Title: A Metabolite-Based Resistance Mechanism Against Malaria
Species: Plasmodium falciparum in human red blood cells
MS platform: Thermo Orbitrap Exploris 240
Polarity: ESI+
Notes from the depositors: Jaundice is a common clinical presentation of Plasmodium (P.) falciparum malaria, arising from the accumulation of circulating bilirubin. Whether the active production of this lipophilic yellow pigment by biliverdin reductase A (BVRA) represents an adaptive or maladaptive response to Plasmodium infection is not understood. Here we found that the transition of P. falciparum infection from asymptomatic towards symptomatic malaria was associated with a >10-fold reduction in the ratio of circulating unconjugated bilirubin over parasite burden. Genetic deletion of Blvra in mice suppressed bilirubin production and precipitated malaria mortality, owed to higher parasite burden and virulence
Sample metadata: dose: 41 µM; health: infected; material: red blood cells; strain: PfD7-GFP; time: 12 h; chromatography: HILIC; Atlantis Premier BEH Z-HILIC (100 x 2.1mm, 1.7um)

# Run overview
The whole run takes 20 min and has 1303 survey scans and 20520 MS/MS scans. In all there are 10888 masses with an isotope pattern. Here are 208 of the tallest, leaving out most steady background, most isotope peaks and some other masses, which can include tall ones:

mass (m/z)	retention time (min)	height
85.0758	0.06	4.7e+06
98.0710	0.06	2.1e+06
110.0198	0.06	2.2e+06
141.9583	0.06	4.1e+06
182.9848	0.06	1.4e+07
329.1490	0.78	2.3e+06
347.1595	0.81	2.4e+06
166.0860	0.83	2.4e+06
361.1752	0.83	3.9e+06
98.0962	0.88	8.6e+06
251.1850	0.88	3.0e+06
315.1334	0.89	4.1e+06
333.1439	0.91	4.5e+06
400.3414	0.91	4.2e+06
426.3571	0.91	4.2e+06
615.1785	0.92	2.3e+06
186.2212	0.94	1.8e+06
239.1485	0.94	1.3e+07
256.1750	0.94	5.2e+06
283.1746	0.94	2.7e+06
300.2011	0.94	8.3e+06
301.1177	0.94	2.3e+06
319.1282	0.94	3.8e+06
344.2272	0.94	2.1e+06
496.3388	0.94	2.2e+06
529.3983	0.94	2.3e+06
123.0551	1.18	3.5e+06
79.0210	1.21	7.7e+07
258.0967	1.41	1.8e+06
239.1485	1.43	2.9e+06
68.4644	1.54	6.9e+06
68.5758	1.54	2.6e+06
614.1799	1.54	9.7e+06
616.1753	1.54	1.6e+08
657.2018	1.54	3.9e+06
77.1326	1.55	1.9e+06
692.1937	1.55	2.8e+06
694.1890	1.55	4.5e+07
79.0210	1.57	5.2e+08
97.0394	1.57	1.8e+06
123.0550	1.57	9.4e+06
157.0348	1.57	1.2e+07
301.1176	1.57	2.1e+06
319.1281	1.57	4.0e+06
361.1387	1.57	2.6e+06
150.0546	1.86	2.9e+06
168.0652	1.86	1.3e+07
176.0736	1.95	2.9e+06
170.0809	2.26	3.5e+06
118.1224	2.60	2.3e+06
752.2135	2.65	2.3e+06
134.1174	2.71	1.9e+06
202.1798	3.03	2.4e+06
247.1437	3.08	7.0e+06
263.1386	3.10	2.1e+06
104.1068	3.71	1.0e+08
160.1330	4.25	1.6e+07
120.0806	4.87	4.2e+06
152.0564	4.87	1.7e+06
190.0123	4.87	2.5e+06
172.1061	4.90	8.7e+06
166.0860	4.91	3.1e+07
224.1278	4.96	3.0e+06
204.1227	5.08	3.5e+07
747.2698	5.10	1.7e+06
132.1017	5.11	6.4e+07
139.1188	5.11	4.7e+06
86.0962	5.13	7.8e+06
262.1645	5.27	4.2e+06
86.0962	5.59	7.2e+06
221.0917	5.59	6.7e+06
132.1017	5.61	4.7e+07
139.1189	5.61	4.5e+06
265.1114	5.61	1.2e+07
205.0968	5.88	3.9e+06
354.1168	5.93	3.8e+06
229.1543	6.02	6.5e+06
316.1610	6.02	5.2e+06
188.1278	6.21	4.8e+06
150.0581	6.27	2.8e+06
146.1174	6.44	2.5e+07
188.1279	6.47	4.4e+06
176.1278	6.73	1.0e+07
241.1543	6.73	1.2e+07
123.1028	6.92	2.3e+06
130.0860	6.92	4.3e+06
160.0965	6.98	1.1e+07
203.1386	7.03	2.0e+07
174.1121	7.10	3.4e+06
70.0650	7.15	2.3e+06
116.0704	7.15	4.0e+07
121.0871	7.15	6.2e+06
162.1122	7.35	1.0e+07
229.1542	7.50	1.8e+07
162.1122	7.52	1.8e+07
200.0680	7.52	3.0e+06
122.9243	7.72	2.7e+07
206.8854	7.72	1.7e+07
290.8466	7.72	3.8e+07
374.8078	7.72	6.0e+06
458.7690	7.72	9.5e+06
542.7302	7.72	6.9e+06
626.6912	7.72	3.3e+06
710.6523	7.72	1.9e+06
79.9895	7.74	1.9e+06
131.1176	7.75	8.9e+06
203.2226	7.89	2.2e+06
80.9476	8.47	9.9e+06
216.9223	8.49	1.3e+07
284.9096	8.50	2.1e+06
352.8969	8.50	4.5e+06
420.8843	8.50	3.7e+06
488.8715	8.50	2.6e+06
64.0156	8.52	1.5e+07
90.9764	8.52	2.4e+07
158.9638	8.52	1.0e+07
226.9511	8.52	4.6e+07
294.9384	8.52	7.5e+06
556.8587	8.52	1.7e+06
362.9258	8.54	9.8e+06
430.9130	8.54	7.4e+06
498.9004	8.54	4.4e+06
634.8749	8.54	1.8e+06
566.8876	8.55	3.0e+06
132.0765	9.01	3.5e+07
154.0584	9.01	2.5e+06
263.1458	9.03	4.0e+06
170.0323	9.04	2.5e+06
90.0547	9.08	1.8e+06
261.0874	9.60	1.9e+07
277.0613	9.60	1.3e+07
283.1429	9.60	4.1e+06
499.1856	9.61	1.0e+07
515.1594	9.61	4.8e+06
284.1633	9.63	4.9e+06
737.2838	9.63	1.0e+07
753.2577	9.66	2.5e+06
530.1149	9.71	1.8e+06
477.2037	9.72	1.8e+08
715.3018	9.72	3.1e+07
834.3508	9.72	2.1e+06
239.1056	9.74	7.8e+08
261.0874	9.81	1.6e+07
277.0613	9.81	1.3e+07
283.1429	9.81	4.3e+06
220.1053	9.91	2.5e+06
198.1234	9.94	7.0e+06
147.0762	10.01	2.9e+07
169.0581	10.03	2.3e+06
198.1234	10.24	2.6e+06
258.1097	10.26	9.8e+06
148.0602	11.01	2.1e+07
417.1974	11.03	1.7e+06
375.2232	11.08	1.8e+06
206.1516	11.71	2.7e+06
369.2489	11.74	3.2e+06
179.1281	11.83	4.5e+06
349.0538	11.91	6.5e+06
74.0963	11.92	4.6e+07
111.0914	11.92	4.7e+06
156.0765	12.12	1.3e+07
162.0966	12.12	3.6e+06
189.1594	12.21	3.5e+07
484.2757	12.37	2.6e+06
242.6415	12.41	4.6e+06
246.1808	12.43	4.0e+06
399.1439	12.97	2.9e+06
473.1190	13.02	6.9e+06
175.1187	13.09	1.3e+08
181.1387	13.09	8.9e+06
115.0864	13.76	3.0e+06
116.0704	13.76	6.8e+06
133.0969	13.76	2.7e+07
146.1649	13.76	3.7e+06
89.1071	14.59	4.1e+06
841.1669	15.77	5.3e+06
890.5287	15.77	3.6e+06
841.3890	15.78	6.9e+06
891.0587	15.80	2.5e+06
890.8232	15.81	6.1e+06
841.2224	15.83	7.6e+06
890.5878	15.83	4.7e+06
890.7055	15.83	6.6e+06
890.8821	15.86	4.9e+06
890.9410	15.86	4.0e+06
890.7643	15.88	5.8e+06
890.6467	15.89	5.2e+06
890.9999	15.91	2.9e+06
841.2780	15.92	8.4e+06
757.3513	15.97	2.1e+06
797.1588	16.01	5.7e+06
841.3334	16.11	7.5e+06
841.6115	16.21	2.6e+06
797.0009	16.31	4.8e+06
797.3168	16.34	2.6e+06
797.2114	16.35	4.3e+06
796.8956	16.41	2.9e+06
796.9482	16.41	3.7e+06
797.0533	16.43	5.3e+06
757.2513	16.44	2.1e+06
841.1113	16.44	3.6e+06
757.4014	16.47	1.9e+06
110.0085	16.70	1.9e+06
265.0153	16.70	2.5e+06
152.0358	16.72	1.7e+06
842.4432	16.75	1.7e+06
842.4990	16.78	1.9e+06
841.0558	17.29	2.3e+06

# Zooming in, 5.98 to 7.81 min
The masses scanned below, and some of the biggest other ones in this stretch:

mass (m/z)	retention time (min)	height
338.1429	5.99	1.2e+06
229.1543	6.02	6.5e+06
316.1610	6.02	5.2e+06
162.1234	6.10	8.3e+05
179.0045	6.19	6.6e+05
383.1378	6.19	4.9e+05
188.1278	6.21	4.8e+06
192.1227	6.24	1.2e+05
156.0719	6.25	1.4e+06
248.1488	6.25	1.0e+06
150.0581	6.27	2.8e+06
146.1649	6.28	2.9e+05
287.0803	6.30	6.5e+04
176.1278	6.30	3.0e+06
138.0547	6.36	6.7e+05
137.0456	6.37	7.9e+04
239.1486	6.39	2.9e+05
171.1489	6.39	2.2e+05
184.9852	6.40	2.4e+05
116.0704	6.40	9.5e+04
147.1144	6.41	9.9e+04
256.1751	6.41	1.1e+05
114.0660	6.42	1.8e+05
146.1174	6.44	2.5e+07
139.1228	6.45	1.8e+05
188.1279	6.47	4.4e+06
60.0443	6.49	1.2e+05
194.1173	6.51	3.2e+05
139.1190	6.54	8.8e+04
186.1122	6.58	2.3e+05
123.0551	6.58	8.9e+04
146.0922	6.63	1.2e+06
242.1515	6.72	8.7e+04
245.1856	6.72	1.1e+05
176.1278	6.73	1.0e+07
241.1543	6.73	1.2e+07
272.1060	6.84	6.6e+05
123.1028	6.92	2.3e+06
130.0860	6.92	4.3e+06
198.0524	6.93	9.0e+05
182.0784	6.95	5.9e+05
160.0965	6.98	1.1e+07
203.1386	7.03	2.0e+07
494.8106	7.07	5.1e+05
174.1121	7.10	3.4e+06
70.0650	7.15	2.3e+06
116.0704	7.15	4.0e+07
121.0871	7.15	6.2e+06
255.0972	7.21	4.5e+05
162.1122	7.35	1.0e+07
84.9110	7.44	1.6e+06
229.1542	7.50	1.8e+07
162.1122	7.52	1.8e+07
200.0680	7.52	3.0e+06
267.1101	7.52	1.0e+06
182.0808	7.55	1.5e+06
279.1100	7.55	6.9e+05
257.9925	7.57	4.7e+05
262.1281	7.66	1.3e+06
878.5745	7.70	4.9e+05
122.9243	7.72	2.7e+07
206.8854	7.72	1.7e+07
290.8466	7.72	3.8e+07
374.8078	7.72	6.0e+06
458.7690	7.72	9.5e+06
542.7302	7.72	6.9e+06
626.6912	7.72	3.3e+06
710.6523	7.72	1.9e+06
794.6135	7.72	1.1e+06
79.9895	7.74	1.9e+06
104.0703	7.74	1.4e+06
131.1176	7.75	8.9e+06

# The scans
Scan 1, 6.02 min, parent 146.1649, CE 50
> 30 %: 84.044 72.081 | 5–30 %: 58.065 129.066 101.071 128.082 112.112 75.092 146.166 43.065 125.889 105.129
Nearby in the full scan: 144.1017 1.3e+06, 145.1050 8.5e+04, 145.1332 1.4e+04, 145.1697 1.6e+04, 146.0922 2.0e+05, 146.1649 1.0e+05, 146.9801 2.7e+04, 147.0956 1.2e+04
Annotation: [M+H]+ of C7H19N3, probably spermidine, NCCCCNCCCN. Much of the strong signal is not assigned to this ion. The spectrum may be mixed.

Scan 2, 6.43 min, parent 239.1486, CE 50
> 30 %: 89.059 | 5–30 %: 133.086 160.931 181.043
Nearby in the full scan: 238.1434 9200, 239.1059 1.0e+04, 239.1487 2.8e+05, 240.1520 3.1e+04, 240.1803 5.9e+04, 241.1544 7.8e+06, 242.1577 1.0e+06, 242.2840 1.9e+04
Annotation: Tentatively pentaethylene glycol, OCCOCCOCCOCCOCCO (C10H22O6, [M+H]+). Estimated probability 0.59.
Peak formulas, by exact mass: 89.059 C4H9O2+ | 133.086 C6H13O3+
Candidates for C10H22O6 [M+H]+, with the chance of each: pentaethylene glycol, OCCOCCOCCOCCOCCO 59% | none of these 41%

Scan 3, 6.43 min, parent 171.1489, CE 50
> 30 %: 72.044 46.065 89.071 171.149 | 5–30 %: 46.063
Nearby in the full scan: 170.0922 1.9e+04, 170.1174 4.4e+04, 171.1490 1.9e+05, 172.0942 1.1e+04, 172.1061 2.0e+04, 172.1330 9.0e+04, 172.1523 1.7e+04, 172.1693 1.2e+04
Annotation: Likely formula C9H18N2O ([M+H]+, ion C9H19N2O+). Estimated probability 0.84.
Peak formulas, by exact mass: 46.065 C2H8N+ | 72.044 C3H6NO+ (C6H13N lost) | 89.071 C3H9N2O+ (C6H10 lost) | 171.149 C9H19N2O+ precursor
Candidates for C9H18N2O [M+H]+, with the chance of each: 3-Cyclohexyl-1,1-dimethylurea, CN(C)C(=O)NC1CCCCC1 15% | none of these 85%

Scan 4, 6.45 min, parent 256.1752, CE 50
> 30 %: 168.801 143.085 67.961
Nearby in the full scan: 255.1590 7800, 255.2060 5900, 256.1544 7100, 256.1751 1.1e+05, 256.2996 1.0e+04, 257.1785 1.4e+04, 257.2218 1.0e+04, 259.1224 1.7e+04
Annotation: Composition C10H26NO6+; not identified further. This ion alone may not settle the call. Much of the strong signal is not assigned to this ion.

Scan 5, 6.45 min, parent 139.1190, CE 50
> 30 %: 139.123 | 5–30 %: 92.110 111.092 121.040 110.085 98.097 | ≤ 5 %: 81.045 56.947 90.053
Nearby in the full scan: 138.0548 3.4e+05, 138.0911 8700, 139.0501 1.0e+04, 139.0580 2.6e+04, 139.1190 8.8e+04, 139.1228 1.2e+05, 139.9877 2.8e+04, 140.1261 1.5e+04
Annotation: Unknown. The spectrum may be mixed.

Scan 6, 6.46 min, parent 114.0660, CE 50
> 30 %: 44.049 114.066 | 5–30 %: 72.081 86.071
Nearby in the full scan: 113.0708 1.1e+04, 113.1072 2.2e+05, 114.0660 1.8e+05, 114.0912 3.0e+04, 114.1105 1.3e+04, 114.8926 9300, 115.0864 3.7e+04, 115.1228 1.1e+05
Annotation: [M+H]+ of C4H7N3O, probably Creatinine, CN1CC(=O)NC1=N. Estimated probability 0.87.
Peak formulas, by exact mass: 44.049 C2H6N+ (C2H2N2O lost) | 86.071 C3H8N3+ (CO lost) | 114.066 C4H8N3O+ precursor
Candidates for C4H7N3O [M+H]+, with the chance of each: Creatinine, CN1CC(=O)NC1=N 87% | none of these 13%

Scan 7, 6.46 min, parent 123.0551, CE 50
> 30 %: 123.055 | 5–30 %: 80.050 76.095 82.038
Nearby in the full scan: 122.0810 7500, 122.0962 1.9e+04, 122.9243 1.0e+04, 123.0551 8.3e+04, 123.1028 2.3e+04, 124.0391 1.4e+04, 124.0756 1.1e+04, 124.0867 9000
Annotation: Likely formula C6H6N2O ([M+H]+, ion C6H7N2O+).

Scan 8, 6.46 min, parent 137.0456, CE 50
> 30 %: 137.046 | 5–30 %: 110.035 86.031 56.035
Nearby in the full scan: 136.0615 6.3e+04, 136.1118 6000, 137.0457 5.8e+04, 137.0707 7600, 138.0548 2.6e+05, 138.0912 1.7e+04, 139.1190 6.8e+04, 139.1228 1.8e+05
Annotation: Likely formula C5H4N4O ([M+H]+, ion C5H5N4O+).

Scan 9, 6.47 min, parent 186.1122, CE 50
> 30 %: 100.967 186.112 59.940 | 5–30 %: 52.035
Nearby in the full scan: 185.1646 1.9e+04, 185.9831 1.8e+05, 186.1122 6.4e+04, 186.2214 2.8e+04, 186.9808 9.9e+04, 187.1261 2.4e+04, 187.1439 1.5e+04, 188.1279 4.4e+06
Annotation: Ion formula probably C9H16NO3+. This scan alone may not settle the call. Much of the strong signal is not assigned to this ion. The spectrum may be mixed.

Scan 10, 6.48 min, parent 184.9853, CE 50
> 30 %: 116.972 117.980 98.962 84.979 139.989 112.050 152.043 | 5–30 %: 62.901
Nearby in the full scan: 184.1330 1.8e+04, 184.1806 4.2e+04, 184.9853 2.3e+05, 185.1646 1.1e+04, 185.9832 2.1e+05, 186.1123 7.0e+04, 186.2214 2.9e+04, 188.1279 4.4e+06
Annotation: Likely inorganic or metal-containing ion. Estimated probability 0.80.

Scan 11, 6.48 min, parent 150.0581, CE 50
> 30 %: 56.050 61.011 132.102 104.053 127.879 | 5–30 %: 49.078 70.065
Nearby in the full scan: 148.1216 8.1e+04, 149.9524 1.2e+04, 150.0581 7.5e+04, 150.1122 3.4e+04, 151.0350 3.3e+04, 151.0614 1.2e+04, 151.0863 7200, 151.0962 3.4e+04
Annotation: [M+H]+ of C5H11NO2S, probably Methionine, CSCCC(N)C(=O)O. Estimated probability 0.90.
Peak formulas, by exact mass: 56.050 C3H6N+ (C2H6O2S lost) | 61.011 C2H5S+ (C3H7NO2 lost) | 70.065 C4H8N+ (CH4O2S lost) | 104.053 C4H10NS+ (CH2O2 lost)
Candidates for C5H11NO2S [M+H]+, with the chance of each: Methionine, CSCCC(N)C(=O)O 90% | none of these 10%

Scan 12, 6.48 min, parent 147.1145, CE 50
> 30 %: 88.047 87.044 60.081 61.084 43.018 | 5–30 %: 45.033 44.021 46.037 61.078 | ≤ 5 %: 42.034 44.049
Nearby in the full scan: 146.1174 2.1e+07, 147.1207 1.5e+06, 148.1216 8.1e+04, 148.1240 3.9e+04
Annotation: Small ions: 87.044 C4H7O2+, 60.081 C3H10N+, 45.033 C2H5O+, 43.018 C2H3O+. The spectrum may be mixed.

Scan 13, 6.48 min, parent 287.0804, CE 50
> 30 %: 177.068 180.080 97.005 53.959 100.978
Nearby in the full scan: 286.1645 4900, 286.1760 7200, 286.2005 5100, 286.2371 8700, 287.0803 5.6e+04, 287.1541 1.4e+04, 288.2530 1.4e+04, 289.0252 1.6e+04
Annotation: Tentatively CCC1(COP(C)(=O)OC)COP(C)(=O)OC1 (C9H20O6P2, [M+H]+). This scan alone may not settle the call. Estimated probability 0.51.
Peak formulas, by exact mass: 97.005 CH6O3P+ | 177.068 C7H14O3P+
Candidates for C9H20O6P2 [M+H]+, with the chance of each: CCC1(COP(C)(=O)OC)COP(C)(=O)OC1 51% | none of these 49%

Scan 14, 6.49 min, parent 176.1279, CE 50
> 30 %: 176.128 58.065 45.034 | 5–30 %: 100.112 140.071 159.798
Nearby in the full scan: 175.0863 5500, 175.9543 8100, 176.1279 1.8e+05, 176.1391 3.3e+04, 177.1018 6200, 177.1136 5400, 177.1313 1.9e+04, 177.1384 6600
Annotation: Likely formula C8H17NO3 ([M+H]+, ion C8H18NO3+). Estimated probability 0.76.
Peak formulas, by exact mass: 45.034 C2H5O+ | 58.065 C3H8N+ | 100.112 C6H14N+ (C2H4O3 lost) | 176.128 C8H18NO3+ precursor

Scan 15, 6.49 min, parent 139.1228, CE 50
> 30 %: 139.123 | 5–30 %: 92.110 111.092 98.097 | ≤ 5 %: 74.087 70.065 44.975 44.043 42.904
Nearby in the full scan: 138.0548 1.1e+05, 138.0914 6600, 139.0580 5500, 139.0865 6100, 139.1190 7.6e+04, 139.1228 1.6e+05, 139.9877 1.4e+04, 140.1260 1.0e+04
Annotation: Composition C8H15N2+; not identified further. This scan alone may not settle the call.

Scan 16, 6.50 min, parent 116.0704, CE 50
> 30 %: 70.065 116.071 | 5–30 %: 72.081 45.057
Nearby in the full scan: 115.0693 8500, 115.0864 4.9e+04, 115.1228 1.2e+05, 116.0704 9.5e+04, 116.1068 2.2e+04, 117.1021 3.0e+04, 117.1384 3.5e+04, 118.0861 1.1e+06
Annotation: Likely formula C5H9NO2 ([M+H]+, ion C5H10NO2+). Estimated probability 0.83. Likely class: Carboxylic acids and derivatives.
Peak formulas, by exact mass: 70.065 C4H8N+ (CH2O2 lost) | 72.081 C4H10N+ (CO2 lost) | 116.071 C5H10NO2+ precursor
Candidates for C5H9NO2 [M+H]+, with the chance of each: Proline, O=C(O)C1CCCN1 34% | none of these 66%

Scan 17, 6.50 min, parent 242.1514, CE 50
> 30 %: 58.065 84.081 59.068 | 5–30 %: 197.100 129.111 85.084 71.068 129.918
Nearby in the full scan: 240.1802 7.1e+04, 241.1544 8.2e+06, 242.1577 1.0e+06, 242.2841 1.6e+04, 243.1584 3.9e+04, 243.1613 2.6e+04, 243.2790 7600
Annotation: Small ions: 84.081 C5H10N+, 58.065 C3H8N+. Often a marker: 84.081 (lysine or pipecolate immonium); isomers are possible. The spectrum may be mixed.

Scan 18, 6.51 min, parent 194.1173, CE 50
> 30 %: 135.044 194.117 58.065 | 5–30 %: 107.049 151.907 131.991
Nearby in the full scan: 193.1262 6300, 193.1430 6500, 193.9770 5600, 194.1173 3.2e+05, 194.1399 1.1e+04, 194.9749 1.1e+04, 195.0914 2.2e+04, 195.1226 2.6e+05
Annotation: Neutral losses: C3H9N to 135.044. Small ions: 107.049 C7H7O+, 58.065 C3H8N+.

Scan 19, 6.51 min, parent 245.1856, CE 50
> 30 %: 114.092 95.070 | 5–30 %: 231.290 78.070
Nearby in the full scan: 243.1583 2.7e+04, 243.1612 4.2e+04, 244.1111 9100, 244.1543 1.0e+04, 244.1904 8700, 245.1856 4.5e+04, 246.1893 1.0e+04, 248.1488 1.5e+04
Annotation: Ion formula probably C12H25N2O3+. Estimated probability 0.89.
Peak formulas, by exact mass: 114.092 C6H12NO+
Candidates for C12H24N2O3 [M+H]+, with the chance of each: N-(6-aminohexanoyl)-6-aminohexanoic acid, NCCCCCC(=O)NCCCCCC(=O)O 15% | none of these 85%

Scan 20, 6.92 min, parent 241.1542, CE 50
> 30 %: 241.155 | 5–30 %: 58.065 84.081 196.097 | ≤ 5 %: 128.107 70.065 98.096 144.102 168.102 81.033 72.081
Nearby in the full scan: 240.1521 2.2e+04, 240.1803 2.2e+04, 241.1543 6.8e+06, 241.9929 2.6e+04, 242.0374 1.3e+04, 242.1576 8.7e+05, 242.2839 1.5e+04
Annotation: Composition C12H21N2O3+; not identified further. Estimated probability 1.00. Likely class: Carboxylic acids and derivatives.
Peak formulas, by exact mass: 58.065 C3H8N+ | 70.065 C4H8N+ | 84.081 C5H10N+ | 98.096 C6H12N+ | 128.107 C7H14NO+ | 144.102 C7H14NO2+ (C5H7NO lost) | 196.097 C10H14NO3+ (C2H7N lost) | 241.155 C12H21N2O3+ precursor

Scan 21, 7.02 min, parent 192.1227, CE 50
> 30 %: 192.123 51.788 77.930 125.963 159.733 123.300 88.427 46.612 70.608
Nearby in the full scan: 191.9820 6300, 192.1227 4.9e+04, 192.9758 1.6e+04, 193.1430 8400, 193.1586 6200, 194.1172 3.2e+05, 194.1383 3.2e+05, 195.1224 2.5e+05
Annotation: Composition C8H18NO4+; not identified further. This scan alone may not settle the call. Much of the strong signal is not assigned to this ion.

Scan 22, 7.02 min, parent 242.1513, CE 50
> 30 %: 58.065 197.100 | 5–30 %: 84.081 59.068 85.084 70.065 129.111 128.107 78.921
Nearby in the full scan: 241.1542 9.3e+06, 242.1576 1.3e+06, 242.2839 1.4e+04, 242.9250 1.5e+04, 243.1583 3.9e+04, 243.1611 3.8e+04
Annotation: Small ions: 128.107 C7H14NO+, 84.081 C5H10N+, 70.065 C4H8N+, 58.065 C3H8N+. Often a marker: 84.081 (lysine or pipecolate immonium); isomers are possible. The spectrum may be mixed.

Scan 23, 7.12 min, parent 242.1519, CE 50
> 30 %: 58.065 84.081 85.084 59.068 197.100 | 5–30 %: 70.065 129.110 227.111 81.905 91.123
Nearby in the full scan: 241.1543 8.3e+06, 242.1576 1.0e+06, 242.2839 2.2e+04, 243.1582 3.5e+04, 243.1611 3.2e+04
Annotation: Small ions: 84.081 C5H10N+, 70.065 C4H8N+, 58.065 C3H8N+. Often a marker: 84.081 (lysine or pipecolate immonium), 70.065 (proline immonium); isomers are possible. The spectrum may be mixed.

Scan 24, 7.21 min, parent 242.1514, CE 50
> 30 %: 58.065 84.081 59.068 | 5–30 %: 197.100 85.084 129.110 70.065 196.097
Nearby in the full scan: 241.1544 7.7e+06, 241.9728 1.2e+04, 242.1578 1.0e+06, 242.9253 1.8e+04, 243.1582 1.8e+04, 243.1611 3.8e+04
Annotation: Small ions: 84.081 C5H10N+, 70.065 C4H8N+, 58.065 C3H8N+. Often a marker: 84.081 (lysine or pipecolate immonium); isomers are possible. The spectrum may be mixed.

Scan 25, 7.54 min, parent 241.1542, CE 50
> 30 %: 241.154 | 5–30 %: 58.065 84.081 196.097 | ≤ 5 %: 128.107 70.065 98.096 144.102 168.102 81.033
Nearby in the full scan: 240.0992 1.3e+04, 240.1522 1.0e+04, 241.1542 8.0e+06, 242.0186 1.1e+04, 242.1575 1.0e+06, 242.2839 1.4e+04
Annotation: Composition C12H21N2O3+; not identified further. Estimated probability 1.00. Likely class: Carboxylic acids and derivatives.
Peak formulas, by exact mass: 58.065 C3H8N+ | 70.065 C4H8N+ | 84.081 C5H10N+ | 98.096 C6H12N+ | 128.107 C7H14NO+ | 144.102 C7H14NO2+ (C5H7NO lost) | 196.097 C10H14NO3+ (C2H7N lost) | 241.154 C12H21N2O3+ precursor

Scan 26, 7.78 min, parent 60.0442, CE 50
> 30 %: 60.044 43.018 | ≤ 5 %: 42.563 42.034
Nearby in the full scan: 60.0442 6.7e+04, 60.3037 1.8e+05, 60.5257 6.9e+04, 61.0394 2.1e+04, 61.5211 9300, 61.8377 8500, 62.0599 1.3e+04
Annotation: Composition C2H6NO+; not identified further. Estimated probability 1.00. The spectrum may be mixed.
Peak formulas, by exact mass: 42.034 C2H4N+ (H2O lost) | 43.018 C2H3O+ (NH3 lost) | 60.044 C2H6NO+ precursor

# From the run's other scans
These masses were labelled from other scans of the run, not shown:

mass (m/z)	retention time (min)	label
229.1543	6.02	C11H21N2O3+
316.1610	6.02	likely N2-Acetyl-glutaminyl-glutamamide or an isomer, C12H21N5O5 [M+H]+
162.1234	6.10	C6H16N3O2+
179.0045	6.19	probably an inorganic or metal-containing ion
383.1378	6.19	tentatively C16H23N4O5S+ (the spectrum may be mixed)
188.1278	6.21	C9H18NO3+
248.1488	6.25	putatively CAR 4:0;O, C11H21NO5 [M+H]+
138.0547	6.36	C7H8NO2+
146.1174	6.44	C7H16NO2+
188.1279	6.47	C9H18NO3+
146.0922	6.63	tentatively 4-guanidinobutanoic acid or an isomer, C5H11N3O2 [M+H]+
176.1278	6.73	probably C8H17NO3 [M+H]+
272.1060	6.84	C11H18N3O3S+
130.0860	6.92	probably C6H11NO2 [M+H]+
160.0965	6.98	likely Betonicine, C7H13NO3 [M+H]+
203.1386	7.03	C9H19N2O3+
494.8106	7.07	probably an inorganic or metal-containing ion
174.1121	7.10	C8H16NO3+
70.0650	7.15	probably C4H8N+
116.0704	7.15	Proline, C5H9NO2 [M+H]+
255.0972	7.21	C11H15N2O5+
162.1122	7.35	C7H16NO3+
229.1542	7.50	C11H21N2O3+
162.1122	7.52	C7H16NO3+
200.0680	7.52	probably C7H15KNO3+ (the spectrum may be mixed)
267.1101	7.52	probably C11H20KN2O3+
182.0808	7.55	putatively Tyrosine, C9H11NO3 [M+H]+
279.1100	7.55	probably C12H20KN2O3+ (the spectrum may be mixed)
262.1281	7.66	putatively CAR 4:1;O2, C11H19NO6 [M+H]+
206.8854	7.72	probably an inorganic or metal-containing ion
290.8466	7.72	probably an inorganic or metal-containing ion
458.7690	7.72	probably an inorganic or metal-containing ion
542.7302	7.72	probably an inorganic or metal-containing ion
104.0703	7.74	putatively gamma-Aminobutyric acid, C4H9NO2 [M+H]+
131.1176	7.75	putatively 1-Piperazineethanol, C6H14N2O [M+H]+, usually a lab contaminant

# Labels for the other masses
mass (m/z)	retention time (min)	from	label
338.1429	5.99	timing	probably [M+Na]+ of the molecule that gives 316.1610 (likely N2-Acetyl-glutaminyl-glutamamide or an isomer)
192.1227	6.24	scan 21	probably C8H18NO4+ (the spectrum may be mixed)
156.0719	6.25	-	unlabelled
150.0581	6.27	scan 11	likely Methionine, C5H11NO2S [M+H]+
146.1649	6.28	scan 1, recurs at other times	likely spermidine, C7H19N3 [M+H]+ (the spectrum may be mixed) (perhaps background, or a peak's tail)
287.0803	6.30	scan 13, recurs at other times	tentatively CCC1(COP(C)(=O)OC)COP(C)(=O)OC1, C9H20O6P2 [M+H]+, usually a lab contaminant (perhaps background, or a peak's tail)
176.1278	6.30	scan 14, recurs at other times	probably C8H17NO3 [M+H]+ (perhaps background, or a peak's tail)
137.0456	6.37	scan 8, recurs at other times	probably C5H4N4O [M+H]+ (perhaps background, or a peak's tail)
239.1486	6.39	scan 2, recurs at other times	tentatively pentaethylene glycol, C10H22O6 [M+H]+, usually a lab contaminant (perhaps background, or a peak's tail)
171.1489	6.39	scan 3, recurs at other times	probably C9H18N2O [M+H]+ (perhaps background, or a peak's tail)
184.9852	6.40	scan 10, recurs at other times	probably an inorganic or metal-containing ion (perhaps background, or a peak's tail)
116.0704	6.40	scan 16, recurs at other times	probably C5H9NO2 [M+H]+ (perhaps background, or a peak's tail)
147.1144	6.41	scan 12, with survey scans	probably an isotope peak of 146.1174
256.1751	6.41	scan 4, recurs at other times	probably C10H26NO6+ (the spectrum may be mixed) (perhaps background, or a peak's tail)
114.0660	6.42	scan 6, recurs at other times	likely Creatinine, C4H7N3O [M+H]+ (perhaps background, or a peak's tail)
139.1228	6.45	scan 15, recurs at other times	probably C8H15N2+ (perhaps background, or a peak's tail)
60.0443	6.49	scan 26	C2H6NO+ (the spectrum may be mixed)
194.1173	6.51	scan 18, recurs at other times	unlabelled (perhaps background, or a peak's tail)
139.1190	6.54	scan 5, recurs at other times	unlabelled (perhaps background, or a peak's tail)
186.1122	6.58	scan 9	tentatively C9H16NO3+ (the spectrum may be mixed)
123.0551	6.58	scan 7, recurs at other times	probably C6H6N2O [M+H]+ (perhaps background, or a peak's tail)
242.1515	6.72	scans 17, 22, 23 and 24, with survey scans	probably an isotope peak of 241.1543
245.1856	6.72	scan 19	tentatively C12H25N2O3+
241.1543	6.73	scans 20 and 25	C12H21N2O3+
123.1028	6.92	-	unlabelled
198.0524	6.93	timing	probably [M+K]+ of the molecule that gives 160.0965 (likely Betonicine)
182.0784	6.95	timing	probably [M+Na]+ of the molecule that gives 160.0965 (likely Betonicine)
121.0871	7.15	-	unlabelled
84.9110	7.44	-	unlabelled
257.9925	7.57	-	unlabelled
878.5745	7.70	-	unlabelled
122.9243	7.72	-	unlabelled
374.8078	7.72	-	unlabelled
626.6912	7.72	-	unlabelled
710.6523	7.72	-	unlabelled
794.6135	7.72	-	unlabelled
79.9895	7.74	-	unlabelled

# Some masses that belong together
- At 6.02 min, 2 masses probably come from one molecule, likely N2-Acetyl-glutaminyl-glutamamide or an isomer (C12H21N5O5): 316.1610 [M+H]+ and 338.1429 [M+Na]+.
- At 6.98 min, 3 masses probably come from one molecule, likely Betonicine (C7H13NO3): 160.0965 [M+H]+, 182.0784 [M+Na]+ and 198.0524 [M+K]+.